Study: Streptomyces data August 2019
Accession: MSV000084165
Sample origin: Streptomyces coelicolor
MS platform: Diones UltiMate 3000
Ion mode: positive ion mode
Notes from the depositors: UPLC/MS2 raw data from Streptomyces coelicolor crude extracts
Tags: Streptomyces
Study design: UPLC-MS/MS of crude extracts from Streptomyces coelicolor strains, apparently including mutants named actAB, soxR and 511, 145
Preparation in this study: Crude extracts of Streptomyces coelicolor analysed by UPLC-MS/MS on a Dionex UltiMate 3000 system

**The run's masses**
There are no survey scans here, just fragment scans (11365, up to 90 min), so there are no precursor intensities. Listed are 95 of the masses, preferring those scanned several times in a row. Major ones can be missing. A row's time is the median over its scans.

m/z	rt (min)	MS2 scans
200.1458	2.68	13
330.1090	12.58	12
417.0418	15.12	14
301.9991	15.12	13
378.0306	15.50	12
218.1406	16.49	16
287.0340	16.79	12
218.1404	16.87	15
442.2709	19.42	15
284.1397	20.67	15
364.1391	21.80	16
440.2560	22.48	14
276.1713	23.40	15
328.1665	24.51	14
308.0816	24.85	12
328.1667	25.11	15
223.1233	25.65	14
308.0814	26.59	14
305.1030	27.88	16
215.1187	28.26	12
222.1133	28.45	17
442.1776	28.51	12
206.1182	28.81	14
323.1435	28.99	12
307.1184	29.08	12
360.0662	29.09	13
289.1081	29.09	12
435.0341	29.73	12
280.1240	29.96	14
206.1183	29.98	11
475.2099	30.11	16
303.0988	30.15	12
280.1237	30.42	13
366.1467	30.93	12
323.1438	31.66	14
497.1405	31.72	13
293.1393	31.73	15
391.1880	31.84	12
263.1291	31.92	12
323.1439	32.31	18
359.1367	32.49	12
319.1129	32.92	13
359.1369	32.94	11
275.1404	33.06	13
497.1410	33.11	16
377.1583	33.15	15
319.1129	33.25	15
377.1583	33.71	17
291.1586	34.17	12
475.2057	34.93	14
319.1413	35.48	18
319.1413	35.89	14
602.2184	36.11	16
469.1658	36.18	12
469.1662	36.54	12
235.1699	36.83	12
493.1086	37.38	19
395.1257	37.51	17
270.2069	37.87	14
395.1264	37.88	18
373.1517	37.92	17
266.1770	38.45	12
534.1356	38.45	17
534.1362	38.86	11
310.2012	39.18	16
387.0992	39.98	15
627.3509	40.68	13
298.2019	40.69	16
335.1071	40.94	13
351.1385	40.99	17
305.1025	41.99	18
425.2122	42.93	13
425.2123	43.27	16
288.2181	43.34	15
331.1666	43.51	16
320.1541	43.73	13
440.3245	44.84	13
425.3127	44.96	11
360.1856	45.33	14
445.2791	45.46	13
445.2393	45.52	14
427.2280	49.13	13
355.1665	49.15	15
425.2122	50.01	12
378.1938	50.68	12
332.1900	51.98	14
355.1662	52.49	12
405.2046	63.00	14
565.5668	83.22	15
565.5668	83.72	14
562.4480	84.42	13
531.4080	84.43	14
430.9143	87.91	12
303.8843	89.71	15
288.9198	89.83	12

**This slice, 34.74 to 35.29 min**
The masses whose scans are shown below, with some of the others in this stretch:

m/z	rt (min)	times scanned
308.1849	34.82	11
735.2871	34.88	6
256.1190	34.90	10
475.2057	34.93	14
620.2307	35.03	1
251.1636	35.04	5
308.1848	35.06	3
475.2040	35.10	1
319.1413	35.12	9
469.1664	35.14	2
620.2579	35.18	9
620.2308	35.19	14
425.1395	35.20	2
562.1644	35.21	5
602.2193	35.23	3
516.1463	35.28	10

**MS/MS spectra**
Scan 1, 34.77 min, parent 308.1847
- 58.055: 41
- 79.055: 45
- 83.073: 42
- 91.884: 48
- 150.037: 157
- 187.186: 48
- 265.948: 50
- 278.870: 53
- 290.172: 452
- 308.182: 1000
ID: C15H27NNaO4+; most likely C15H27NO4 as [M+Na]+. No structure assigned. Another ion of the same compound would help confirm this.
Peak formulas, by exact mass:
79.055: C6H7+
290.172: C15H25NNaO3+ loss of H2O
308.182: C15H27NNaO4+ precursor

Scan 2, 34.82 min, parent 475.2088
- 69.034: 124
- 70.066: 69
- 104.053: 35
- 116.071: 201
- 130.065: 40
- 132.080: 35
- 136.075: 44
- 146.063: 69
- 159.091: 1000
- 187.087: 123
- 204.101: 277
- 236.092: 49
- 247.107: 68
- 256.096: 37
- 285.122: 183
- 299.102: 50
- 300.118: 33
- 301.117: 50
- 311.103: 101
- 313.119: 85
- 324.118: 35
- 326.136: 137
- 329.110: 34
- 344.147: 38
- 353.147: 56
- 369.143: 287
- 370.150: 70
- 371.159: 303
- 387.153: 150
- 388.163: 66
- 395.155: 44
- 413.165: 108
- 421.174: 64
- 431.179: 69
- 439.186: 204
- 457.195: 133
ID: C24H31N2O8+; most likely C24H30N2O8 as [M+H]+. No structure assigned.
Peak formulas, by exact mass:
69.034: C4H5O+
70.066: C4H8N+
116.071: C5H10NO2+
130.065: C9H8N+
136.075: C8H10NO+
159.091: C10H11N2+
187.087: C11H11N2O+
204.101: C12H14NO2+
236.092: C12H14NO4+
247.107: C13H15N2O3+
285.122: C16H17N2O3+
299.102: C16H15N2O4+
301.117: C16H17N2O4+
313.119: C17H17N2O4+
353.147: C20H21N2O4+
369.143: C20H21N2O5+
370.150: C17H24NO8+
371.159: C20H23N2O5+
387.153: C20H23N2O6+ loss of C4H8O2
421.174: C24H25N2O5+ loss of 3 H2O
431.179: C22H27N2O7+ loss of C2H4O
439.186: C24H27N2O6+ loss of 2 H2O
457.195: C24H29N2O7+ loss of H2O

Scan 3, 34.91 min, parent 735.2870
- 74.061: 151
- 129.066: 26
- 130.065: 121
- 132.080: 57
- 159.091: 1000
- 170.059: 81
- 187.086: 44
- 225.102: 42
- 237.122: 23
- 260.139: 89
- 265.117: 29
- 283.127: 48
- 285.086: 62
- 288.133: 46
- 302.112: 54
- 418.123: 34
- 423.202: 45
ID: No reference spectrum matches. Formula: undetermined. Small ions: 130.065 C9H8N+, 74.061 C3H8NO+.

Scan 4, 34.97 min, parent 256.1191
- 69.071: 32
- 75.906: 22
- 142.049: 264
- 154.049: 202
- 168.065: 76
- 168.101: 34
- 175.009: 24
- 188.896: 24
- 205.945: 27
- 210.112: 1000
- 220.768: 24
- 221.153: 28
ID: C12H18NO5+; most likely C12H17NO5 as [M+H]+. No structure assigned.
Peak formulas, by exact mass:
142.049: C6H8NO3+
154.049: C7H8NO3+
168.065: C8H10NO3+ loss of C4H8O2
210.112: C11H16NO3+ loss of CH2O2

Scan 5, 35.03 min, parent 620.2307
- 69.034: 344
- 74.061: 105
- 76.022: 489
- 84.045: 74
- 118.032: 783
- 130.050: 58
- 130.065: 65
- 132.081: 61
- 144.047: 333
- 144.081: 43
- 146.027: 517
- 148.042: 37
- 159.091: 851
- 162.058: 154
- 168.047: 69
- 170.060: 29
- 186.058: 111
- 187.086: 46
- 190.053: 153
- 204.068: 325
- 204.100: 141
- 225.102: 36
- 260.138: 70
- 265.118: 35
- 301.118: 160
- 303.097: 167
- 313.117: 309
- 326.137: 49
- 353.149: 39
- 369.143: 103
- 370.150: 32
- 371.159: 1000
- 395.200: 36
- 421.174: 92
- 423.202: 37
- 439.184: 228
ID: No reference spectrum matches. Formula: undetermined. Small ions: 132.081 C9H10N+, 130.065 C9H8N+, 84.045 C4H6NO+, 74.061 C3H8NO+.

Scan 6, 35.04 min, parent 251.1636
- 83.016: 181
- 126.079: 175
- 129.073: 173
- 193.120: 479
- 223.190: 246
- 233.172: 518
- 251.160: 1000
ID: Ion formula C15H23O3+; adduct and structure open. Possibly formed in the source.

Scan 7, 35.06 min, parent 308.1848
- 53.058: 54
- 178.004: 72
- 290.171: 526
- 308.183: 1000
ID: C15H27NNaO4+; most likely C15H27NO4 as [M+Na]+. No structure assigned. Another ion of the same compound would help confirm this.
Peak formulas, by exact mass:
290.171: C15H25NNaO3+ loss of H2O
308.183: C15H27NNaO4+ precursor

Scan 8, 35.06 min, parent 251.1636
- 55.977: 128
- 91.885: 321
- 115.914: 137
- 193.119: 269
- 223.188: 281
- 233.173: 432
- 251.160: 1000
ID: Ion formula C15H23O3+; adduct and structure open. Possibly formed in the source.

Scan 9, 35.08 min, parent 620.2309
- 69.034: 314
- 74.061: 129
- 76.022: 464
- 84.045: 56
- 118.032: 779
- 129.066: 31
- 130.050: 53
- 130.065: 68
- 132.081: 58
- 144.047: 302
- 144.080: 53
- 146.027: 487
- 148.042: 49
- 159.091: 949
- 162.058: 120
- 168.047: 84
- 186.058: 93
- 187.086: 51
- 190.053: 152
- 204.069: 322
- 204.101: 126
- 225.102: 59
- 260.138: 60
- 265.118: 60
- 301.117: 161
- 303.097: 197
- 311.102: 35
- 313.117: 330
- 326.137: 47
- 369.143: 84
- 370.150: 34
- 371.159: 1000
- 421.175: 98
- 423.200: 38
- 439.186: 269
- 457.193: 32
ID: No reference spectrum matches. Formula: undetermined. Small ions: 132.081 C9H10N+, 130.050 C5H8NO3+, 84.045 C4H6NO+, 74.061 C3H8NO+.

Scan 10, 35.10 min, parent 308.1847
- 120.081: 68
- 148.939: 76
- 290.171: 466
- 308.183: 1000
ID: Tentative composition C15H27NNaO4+. Another ion of the same compound would help confirm this.
Peak formulas, by exact mass:
120.081: C8H10N+
290.171: C15H25NNaO3+ loss of H2O
308.183: C15H27NNaO4+ precursor

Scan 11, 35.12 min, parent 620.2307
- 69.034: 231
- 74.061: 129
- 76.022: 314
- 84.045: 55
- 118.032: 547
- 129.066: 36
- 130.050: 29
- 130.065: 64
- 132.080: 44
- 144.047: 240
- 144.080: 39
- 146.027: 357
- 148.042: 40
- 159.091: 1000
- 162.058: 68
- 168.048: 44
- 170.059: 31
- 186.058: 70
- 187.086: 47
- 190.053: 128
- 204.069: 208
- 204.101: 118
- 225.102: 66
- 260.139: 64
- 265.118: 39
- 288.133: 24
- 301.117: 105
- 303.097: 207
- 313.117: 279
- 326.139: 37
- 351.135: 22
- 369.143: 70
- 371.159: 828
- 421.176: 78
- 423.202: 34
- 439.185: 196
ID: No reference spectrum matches. Formula: undetermined. Small ions: 84.045 C4H6NO+, 74.061 C3H8NO+.

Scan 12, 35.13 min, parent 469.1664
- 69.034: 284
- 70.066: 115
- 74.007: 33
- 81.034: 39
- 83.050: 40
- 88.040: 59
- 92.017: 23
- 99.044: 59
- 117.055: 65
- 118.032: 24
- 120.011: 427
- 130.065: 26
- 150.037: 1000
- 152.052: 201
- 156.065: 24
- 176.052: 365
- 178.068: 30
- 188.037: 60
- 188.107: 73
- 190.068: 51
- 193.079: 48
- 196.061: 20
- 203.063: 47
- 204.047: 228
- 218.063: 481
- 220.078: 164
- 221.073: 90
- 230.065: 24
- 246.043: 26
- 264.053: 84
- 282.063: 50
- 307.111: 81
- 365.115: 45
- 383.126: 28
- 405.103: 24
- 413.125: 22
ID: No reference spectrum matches. Formula: undetermined. Small ions: 117.055 C5H9O3+, 88.040 C3H6NO2+, 70.066 C4H8N+.

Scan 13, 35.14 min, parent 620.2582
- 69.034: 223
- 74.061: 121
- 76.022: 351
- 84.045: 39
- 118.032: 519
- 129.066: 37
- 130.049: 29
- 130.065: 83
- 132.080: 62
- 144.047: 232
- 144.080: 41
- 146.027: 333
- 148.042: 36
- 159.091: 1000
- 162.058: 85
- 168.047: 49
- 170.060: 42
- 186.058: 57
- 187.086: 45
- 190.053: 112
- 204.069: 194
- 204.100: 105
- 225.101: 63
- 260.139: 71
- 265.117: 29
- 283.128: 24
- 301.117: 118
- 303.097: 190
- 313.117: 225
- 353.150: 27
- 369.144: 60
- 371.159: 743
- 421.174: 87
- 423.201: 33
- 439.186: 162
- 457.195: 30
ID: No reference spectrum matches. Formula: undetermined. Small ions: 130.065 C9H8N+, 74.061 C3H8NO+.

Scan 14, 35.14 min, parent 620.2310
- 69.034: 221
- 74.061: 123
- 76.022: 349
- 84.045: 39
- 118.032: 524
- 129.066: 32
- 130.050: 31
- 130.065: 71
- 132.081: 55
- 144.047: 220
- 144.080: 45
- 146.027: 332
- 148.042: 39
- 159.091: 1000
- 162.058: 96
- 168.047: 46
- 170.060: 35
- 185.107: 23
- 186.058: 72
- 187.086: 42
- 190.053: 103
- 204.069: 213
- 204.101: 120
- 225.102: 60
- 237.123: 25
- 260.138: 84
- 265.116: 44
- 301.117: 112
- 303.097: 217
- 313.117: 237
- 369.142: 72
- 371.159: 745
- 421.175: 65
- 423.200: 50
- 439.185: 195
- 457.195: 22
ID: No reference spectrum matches. Formula: undetermined. Small ions: 132.081 C9H10N+, 74.061 C3H8NO+.

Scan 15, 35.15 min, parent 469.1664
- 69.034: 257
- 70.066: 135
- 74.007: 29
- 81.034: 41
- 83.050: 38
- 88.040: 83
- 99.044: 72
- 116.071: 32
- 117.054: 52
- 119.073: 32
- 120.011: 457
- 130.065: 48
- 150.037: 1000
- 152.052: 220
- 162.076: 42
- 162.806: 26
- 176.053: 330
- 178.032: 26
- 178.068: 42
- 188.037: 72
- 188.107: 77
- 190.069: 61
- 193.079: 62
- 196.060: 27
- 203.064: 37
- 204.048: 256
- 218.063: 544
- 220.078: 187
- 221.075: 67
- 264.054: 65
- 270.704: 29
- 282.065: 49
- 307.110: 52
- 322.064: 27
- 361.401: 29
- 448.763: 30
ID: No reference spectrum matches. Formula: undetermined. Small ions: 117.054 C5H9O3+, 88.040 C3H6NO2+, 70.066 C4H8N+.

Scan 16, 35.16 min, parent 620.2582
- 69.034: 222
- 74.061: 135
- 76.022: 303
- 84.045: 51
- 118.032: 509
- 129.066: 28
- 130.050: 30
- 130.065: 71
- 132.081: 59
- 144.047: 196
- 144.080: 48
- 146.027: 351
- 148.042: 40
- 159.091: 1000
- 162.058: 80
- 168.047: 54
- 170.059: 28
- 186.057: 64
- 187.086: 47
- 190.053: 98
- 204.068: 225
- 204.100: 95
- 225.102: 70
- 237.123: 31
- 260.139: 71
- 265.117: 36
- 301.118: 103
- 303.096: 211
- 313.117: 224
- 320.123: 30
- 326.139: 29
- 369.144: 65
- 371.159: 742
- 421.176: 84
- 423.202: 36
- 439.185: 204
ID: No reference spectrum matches. Formula: undetermined. Small ions: 132.081 C9H10N+, 84.045 C4H6NO+, 74.061 C3H8NO+.

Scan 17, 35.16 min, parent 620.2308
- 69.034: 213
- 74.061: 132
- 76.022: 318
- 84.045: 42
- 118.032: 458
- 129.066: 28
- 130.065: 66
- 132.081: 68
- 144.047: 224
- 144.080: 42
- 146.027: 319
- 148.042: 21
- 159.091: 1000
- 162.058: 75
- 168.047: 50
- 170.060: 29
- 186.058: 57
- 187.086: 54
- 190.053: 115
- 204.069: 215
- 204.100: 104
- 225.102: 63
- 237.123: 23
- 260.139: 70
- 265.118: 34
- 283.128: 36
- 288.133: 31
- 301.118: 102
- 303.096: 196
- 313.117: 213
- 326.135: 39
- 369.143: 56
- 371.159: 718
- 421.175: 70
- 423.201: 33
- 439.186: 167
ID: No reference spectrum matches. Formula: undetermined. Small ions: 132.081 C9H10N+, 74.061 C3H8NO+.

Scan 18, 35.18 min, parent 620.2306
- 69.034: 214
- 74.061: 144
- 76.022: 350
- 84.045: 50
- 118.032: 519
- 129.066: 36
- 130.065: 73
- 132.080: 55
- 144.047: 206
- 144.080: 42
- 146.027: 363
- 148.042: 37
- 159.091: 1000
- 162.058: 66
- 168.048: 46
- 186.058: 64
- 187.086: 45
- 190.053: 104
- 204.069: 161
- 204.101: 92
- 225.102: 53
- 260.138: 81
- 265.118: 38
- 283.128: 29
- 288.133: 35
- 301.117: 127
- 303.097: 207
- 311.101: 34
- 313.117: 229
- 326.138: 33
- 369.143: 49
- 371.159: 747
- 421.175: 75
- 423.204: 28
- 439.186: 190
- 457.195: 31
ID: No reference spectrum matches. Formula: undetermined. Small ions: 84.045 C4H6NO+, 74.061 C3H8NO+.

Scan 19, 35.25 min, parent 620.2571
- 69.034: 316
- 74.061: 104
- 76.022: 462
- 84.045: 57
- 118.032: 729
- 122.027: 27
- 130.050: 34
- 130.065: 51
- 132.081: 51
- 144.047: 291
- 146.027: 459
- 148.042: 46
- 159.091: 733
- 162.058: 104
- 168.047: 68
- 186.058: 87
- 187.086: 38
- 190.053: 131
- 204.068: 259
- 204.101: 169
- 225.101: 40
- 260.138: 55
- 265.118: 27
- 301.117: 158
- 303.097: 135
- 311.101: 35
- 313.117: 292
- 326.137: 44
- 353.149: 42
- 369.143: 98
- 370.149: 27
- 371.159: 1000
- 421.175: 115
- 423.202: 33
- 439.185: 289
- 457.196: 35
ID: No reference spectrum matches. Formula: undetermined. Small ions: 132.081 C9H10N+, 84.045 C4H6NO+, 74.061 C3H8NO+.

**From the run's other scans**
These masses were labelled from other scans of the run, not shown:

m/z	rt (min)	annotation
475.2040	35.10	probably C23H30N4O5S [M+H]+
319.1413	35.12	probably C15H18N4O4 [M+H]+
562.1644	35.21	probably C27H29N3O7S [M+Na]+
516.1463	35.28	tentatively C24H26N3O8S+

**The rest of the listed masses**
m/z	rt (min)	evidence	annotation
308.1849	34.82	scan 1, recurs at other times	probably C15H27NO4 [M+Na]+ (perhaps background, or a peak's tail)
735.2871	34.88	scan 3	not assigned
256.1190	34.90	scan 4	probably C12H17NO5 [M+H]+
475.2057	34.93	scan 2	probably C24H30N2O8 [M+H]+
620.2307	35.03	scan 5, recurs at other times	not assigned (perhaps background, or a peak's tail)
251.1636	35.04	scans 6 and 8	probably C15H23O3+
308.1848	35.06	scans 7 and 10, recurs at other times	probably C15H27NO4 [M+Na]+ (perhaps background, or a peak's tail)
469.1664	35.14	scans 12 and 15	not assigned
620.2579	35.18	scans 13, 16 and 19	not assigned
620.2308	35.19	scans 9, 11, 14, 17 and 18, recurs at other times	not assigned (perhaps background, or a peak's tail)
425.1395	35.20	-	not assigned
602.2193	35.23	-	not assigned